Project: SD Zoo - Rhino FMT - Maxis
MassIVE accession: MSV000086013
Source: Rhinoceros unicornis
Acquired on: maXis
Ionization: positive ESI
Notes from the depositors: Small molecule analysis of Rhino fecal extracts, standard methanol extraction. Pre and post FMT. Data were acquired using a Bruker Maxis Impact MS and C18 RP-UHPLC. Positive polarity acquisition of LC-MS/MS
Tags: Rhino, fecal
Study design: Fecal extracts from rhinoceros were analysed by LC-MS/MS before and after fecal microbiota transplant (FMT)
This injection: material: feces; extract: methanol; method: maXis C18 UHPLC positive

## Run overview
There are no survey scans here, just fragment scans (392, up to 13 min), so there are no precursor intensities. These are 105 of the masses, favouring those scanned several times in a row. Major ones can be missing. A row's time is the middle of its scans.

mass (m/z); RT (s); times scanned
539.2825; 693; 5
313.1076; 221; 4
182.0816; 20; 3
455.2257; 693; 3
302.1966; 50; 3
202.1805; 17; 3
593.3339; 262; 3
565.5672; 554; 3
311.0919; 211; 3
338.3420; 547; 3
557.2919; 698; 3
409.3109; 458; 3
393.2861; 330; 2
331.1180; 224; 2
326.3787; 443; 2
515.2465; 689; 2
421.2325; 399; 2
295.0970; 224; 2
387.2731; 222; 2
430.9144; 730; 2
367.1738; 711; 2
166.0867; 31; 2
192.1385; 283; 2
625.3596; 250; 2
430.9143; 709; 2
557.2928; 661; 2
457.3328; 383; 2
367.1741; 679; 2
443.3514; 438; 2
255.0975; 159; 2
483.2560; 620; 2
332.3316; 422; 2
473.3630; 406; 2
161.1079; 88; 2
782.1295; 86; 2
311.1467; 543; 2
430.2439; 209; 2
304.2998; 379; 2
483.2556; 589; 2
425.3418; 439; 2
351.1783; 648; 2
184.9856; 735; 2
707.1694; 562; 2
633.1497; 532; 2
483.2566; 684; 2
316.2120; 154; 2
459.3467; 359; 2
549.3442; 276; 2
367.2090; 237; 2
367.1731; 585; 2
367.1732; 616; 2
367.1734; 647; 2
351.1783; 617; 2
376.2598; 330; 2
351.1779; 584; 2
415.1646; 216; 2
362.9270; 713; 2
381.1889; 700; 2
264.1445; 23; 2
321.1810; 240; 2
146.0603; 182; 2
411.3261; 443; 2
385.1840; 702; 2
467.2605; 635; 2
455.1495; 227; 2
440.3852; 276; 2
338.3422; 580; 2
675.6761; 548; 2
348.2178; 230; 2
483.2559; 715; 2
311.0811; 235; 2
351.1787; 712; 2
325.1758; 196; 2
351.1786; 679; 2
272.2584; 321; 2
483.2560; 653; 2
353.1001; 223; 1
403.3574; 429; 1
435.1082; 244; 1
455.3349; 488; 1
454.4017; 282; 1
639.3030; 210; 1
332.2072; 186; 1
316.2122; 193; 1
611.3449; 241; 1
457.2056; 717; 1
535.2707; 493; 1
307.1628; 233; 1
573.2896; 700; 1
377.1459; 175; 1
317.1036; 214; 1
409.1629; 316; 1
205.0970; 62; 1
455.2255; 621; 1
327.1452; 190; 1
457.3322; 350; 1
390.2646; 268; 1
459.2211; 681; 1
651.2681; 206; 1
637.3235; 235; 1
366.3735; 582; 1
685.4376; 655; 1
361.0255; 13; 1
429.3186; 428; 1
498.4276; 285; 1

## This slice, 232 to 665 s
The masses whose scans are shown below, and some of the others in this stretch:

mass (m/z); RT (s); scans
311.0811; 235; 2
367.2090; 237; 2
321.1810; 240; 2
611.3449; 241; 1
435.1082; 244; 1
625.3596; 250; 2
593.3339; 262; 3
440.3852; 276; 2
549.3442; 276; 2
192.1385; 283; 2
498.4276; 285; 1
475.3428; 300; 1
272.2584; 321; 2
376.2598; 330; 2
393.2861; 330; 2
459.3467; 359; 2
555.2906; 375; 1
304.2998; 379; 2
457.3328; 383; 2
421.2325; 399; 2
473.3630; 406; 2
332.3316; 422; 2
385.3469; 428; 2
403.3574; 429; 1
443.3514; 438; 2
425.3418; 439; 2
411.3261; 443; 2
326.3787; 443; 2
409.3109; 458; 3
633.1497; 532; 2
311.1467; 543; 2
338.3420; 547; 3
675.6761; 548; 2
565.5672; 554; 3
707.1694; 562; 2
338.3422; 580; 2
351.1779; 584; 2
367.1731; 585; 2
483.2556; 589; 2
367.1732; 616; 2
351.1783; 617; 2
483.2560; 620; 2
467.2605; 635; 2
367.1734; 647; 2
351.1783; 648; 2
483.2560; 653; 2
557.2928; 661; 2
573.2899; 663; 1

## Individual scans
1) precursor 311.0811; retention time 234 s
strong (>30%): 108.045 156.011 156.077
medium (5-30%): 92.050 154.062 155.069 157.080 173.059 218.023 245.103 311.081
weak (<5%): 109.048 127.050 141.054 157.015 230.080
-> Likely Sulfadimethoxine, COc1cc(NS(=O)(=O)c2ccc(N)cc2)nc(OC)n1 (C12H14N4O4S, [M+H]+). Class: Benzene and substituted derivatives.
Structure candidates for C12H14N4O4S [M+H]+, most likely first: Sulfadimethoxine, COc1cc(NS(=O)(=O)c2ccc(N)cc2)nc(OC)n1 (79%); sulphamoprine, COc1cc(OC)nc(NS(=O)(=O)c2ccc(N)cc2)n1 (9%); Sulfadoxine, COc1ncnc(NS(=O)(=O)c2ccc(N)cc2)c1OC (5%); not listed (7%)
Peaks: 311.081 C12H15N4O4S+ (precursor); 245.103 C12H13N4O2+; 218.023 C6H8N3O4S+; 156.077 C6H10N3O2+; 156.011 C6H6NO2S+; 154.062 C6H8N3O2+; 108.045 C6H6NO+; 92.050 C6H6N+

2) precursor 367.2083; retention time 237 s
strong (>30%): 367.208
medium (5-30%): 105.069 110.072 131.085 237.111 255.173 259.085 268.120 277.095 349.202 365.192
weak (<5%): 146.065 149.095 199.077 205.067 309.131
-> Best ion formula, uncertain: C18H32NaO6+. A better scan would help confirm this.

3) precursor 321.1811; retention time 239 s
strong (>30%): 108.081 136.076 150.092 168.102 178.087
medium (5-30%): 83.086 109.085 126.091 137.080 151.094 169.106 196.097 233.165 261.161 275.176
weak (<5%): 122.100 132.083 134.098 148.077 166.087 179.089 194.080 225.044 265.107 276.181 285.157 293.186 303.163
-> Likely formula C17H24N2O4 ([M+H]+, ion C17H25N2O4+).
Peaks: 275.176 C16H23N2O2+; 261.161 C15H21N2O2+; 233.165 C14H21N2O+; 196.097 C10H14NO3+; 178.087 C10H12NO2+; 168.102 C9H14NO2+; 150.092 C9H12NO+; 136.076 C8H10NO+; 126.091 C7H12NO+; 108.081 C7H10N+; 83.086 C6H11+

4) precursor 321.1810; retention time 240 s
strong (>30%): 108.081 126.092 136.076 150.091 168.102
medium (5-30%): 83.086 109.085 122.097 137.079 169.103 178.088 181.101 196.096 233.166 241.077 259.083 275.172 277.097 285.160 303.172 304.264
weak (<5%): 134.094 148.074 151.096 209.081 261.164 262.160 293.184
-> Likely formula C17H24N2O4 ([M+H]+, ion C17H25N2O4+).
Peaks: 303.172 C17H23N2O3+; 285.160 C17H21N2O2+; 233.166 C14H21N2O+; 209.081 C11H13O4+; 196.096 C10H14NO3+; 181.101 C14H13+; 168.102 C9H14NO2+; 150.091 C9H12NO+; 136.076 C8H10NO+; 126.092 C7H12NO+; 122.097 C8H12N+; 108.081 C7H10N+; 83.086 C6H11+

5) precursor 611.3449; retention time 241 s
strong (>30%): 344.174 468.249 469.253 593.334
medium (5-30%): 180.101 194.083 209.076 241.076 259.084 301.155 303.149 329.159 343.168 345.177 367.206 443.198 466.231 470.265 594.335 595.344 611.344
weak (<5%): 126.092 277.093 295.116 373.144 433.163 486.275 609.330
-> Likely formula C33H46N4O7 ([M+H]+, ion C33H47N4O7+). Class: Tetrapyrroles and derivatives.
Structure candidates for C33H46N4O7 [M+H]+, most likely first: CCC1C(C=C2NC(Cc3[nH]c(CC4NC(=O)C(C(C)O)=C4C)c(C)c3CCC(=O)O)=C(CCC(=O)O)C2C)NC(=O)C1C (6%); CC=C1C(O)NC(Cc2[nH]c(C=c3[nH]c(=C(O)C4NC(=O)C(C)C4CC)c(C)c3CCC(=O)O)c(CCC(=O)O)c2C)C1C (6%); not listed (88%)
Peaks: 611.344 C33H47N4O7+ (precursor); 593.334 C33H45N4O6+; 486.275 C30H36N3O3+; 470.265 C26H36N3O5+; 468.249 C26H34N3O5+; 303.149 C20H19N2O+; 301.155 C17H21N2O3+; 277.093 C12H13N4O4+; 241.076 C17H9N2+; 194.083 C10H12NO3+; 126.092 C7H12NO+

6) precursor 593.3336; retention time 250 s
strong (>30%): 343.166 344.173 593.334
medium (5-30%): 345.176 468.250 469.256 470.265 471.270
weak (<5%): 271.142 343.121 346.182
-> Likely formula C33H44N4O6 ([M+H]+, ion C33H45N4O6+). Class: Tetrapyrroles and derivatives.
Structure candidates for C33H44N4O6 [M+H]+, most likely first: CCC1=C(C)C(Cc2[nH]c(C=C3N=C(CC4NC(=O)C(C)C4CC)C(C)=C3CCC(=O)O)c(CCC(=O)O)c2C)NC1=O (in silico) (16%); not listed (84%)
Peaks: 593.334 C33H45N4O6+ (precursor); 470.265 C26H36N3O5+; 469.256 C26H35N3O5+•; 468.250 C26H34N3O5+; 344.173 C19H24N2O4+•; 343.166 C19H23N2O4+

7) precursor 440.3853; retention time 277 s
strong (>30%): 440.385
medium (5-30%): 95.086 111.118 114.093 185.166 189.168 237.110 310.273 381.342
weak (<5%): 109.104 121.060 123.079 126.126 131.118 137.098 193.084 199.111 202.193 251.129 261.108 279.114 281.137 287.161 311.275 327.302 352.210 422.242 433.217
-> Low-mass fragments fit 95.086 C7H11+.

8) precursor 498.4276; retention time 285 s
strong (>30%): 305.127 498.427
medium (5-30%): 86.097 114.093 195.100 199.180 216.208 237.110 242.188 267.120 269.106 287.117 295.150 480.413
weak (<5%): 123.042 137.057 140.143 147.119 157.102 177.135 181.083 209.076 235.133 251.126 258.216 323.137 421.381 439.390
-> Low-mass fragments fit 157.102 C12H13+, 86.097 C5H12N+.

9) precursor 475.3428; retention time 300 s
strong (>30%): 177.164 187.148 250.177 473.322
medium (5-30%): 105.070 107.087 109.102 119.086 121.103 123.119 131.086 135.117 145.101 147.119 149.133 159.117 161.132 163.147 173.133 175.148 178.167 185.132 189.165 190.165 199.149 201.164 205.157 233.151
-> Likely formula C29H46O5 ([M+H]+, ion C29H47O5+).
Peaks: 201.164 C15H21+; 199.149 C15H19+; 189.165 C14H21+; 187.148 C14H19+; 177.164 C13H21+; 175.148 C13H19+; 173.133 C13H17+; 161.132 C12H17+; 159.117 C12H15+; 149.133 C11H17+; 145.101 C11H13+; 135.117 C10H15+; 131.086 C10H11+; 119.086 C9H11+; 109.102 C8H13+; 107.087 C8H11+; 105.070 C8H9+

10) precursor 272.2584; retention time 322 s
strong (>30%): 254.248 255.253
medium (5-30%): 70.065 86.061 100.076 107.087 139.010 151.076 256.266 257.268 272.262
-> Likely formula C16H33NO2 ([M+H]+, ion C16H34NO2+).
Structure candidates for C16H33NO2 [M+H]+, most likely first: CCCCCCCCCCCCN1CCOC(O)C1 (in silico) (11%); not listed (89%)
Peaks: 272.262 C16H34NO2+ (precursor); 254.248 C16H32NO+; 100.076 C5H10NO+; 86.061 C4H8NO+; 70.065 C4H8N+

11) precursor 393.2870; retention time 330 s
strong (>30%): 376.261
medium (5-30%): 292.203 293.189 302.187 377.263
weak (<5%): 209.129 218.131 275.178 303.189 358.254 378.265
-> Tentatively CC(C)(C)C(=O)Nc1cc(NC(=O)C(C)(C)C)cc(NC(=O)C(C)(C)C)c1 (C21H33N3O3, [M+NH4]+). Class: Benzene and substituted derivatives.
Structure candidates for C21H33N3O3 [M+NH4]+, most likely first: CC(C)(C)C(=O)Nc1cc(NC(=O)C(C)(C)C)cc(NC(=O)C(C)(C)C)c1 (67%); N-[3,5-bis(2-methylbutanoylamino)phenyl]-2-methylbutanamide, CCC(C)C(=O)Nc1cc(NC(=O)C(C)CC)cc(NC(=O)C(C)CC)c1 (5%); not listed (28%)
Peaks: 376.261 C21H34N3O3+; 302.187 C19H26O3+•; 292.203 C16H26N3O2+

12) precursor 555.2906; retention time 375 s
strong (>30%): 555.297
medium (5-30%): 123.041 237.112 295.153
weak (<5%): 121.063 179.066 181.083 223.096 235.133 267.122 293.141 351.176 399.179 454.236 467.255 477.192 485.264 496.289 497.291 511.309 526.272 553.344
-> Best ion formula, uncertain: C30H44NaO8+. A better scan would help confirm this.
Peaks: 555.297 C30H44NaO8+ (precursor); 293.141 C16H21O5+; 235.133 C14H19O3+; 223.096 C12H15O4+; 181.083 C8H14NaO3+; 121.063 C6H10NaO+

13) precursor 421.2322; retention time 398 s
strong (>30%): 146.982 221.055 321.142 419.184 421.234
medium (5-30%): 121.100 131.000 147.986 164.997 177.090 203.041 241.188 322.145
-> The ion is C18H39NaO7P+. A better scan would help confirm this.

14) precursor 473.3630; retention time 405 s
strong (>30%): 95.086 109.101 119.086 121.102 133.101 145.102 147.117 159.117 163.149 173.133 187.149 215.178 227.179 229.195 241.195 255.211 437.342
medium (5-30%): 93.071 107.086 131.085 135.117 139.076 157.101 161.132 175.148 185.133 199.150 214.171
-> Likely formula C30H48O4 ([M+H]+, ion C30H49O4+).
Peaks: 437.342 C30H45O2+; 255.211 C19H27+; 241.195 C18H25+; 229.195 C17H25+; 227.179 C17H23+; 214.171 C16H22+•; 199.150 C15H19+; 187.149 C14H19+; 185.133 C14H17+; 175.148 C13H19+; 173.133 C13H17+; 163.149 C12H19+; 161.132 C12H17+; 159.117 C12H15+; 157.101 C12H13+; 147.117 C11H15+; 145.102 C11H13+; 139.076 C8H11O2+; 135.117 C10H15+; 133.101 C10H13+; 121.102 C9H13+; 119.086 C9H11+; 109.101 C8H13+; 107.086 C8H11+; 95.086 C7H11+; 93.071 C7H9+

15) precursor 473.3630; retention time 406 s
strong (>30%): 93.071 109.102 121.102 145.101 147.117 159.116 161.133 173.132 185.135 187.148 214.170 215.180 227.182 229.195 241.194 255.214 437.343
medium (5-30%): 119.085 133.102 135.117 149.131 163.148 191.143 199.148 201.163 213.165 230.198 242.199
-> Likely formula C30H48O4 ([M+H]+, ion C30H49O4+).
Peaks: 437.343 C30H45O2+; 229.195 C17H25+; 215.180 C16H23+; 213.165 C16H21+; 201.163 C15H21+; 199.148 C15H19+; 191.143 C13H19O+; 187.148 C14H19+; 163.148 C12H19+; 161.133 C12H17+; 159.116 C12H15+; 147.117 C11H15+; 145.101 C11H13+; 135.117 C10H15+; 133.102 C10H13+; 121.102 C9H13+; 119.085 C9H11+; 109.102 C8H13+; 93.071 C7H9+

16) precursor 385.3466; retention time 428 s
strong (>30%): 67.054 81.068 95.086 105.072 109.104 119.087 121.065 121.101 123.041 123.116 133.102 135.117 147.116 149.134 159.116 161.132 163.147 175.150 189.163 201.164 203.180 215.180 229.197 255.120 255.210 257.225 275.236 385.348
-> The ion is C27H45O+.

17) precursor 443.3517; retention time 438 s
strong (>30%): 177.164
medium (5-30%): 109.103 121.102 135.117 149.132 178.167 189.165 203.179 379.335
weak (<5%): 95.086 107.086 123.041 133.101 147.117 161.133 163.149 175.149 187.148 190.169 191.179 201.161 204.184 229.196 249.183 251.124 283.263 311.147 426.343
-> Likely formula C29H46O3 ([M+H]+, ion C29H47O3+). Class: Prenol lipids.
Peaks: 379.335 C28H43+; 203.179 C15H23+; 191.179 C14H23+; 189.165 C14H21+; 177.164 C13H21+; 175.149 C13H19+; 149.132 C11H17+; 135.117 C10H15+; 133.101 C10H13+; 121.102 C9H13+; 107.086 C8H11+; 95.086 C7H11+

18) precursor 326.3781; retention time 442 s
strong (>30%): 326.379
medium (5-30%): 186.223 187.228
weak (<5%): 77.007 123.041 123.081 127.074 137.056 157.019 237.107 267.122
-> Tentatively Didecyl-dimethylammonium, CCCCCCCCCC[N+](C)(C)CCCCCCCCCC or a related isomer (C22H48N, [M]+). Class: Organonitrogen compounds. A better scan would help confirm this.
Peaks: 326.379 C22H48N+ (precursor); 186.223 C12H28N+

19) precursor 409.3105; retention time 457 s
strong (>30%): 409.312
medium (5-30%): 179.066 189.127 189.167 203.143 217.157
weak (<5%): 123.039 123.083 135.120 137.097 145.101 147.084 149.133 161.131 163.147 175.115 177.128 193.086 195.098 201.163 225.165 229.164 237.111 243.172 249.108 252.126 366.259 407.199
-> Best ion formula, uncertain: C28H41O2+.

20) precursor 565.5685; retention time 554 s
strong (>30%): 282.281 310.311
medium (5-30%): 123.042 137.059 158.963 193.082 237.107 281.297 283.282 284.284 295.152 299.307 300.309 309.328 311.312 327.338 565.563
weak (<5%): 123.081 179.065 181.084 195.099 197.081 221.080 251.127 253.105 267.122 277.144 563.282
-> Tentatively N-[2-(hexadecanoylamino)ethyl]octadecanamide, CCCCCCCCCCCCCCCCCC(=O)NCCNC(=O)CCCCCCCCCCCCCCC or a related isomer (C36H72N2O2, [M+H]+).
Peaks: 565.563 C36H73N2O2+ (precursor); 327.338 C20H43N2O+; 310.311 C20H40NO+; 309.328 C20H41N2+; 299.307 C18H39N2O+; 282.281 C18H36NO+; 281.297 C18H37N2+

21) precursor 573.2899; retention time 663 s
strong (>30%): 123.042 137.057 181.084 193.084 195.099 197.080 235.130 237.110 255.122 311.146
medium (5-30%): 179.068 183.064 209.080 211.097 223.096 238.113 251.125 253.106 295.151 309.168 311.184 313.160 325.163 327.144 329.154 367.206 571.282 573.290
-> Tentative formulas, best first: C26H46NaO12+, score 0.11.

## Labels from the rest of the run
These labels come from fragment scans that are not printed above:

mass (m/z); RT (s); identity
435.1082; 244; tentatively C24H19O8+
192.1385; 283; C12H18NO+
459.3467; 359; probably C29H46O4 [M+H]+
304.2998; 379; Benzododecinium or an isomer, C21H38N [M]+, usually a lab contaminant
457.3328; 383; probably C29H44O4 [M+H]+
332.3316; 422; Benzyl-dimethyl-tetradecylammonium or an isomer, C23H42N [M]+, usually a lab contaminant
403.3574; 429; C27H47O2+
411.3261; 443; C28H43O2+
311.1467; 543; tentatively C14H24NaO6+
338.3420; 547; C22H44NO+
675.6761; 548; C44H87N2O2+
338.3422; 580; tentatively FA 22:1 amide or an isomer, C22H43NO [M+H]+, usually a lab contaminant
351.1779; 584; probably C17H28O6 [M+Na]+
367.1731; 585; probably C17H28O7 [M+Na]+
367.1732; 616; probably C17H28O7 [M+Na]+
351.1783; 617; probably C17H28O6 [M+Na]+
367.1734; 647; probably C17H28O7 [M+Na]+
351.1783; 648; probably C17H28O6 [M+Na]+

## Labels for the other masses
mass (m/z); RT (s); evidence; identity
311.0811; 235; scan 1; likely Sulfadimethoxine, C12H14N4O4S [M+H]+, often an added standard
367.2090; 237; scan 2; tentatively C18H32NaO6+
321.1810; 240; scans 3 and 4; probably C17H24N2O4 [M+H]+
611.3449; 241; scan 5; probably C33H46N4O7 [M+H]+
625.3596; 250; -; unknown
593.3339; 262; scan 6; probably C33H44N4O6 [M+H]+
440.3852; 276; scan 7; unknown
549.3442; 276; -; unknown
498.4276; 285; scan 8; unknown
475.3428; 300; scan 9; probably C29H46O5 [M+H]+
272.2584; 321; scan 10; probably C16H33NO2 [M+H]+
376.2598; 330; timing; probably [M+H]+ of the molecule that gives 393.2861 (C21H33N3O3), usually a lab contaminant
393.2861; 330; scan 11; tentatively CC(C)(C)C(=O)Nc1cc(NC(=O)C(C)(C)C)cc(NC(=O)C(C)(C)C)c1, C21H33N3O3 [M+NH4]+, usually a lab contaminant
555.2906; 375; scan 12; tentatively C30H44NaO8+
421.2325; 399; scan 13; probably C18H39NaO7P+
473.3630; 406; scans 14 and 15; probably C30H48O4 [M+H]+
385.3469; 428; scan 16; probably C27H45O+
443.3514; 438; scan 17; probably C29H46O3 [M+H]+
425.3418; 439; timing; probably [M+H-H2O]+ of the molecule that gives 443.3514 (C29H46O3)
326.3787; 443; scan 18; tentatively Didecyl-dimethylammonium or an isomer, C22H48N [M]+, usually a lab contaminant
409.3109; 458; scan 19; tentatively C28H41O2+
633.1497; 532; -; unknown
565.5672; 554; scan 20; tentatively N-[2-(hexadecanoylamino)ethyl]octadecanamide or an isomer, C36H72N2O2 [M+H]+, usually a lab contaminant
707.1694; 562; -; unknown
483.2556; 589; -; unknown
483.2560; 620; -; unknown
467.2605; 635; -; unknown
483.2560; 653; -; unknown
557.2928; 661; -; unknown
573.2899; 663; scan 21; unknown

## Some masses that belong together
- At 330 s, 2 masses probably come from one molecule, tentatively CC(C)(C)C(=O)Nc1cc(NC(=O)C(C)(C)C)cc(NC(=O)C(C)(C)C)c1 (C21H33N3O3), usually a lab contaminant: 393.2861 [M+NH4]+ and 376.2598 [M+H]+.
- At 438 s, 2 masses probably come from one molecule, C29H46O3: 443.3514 [M+H]+ and 425.3418 [M+H-H2O]+.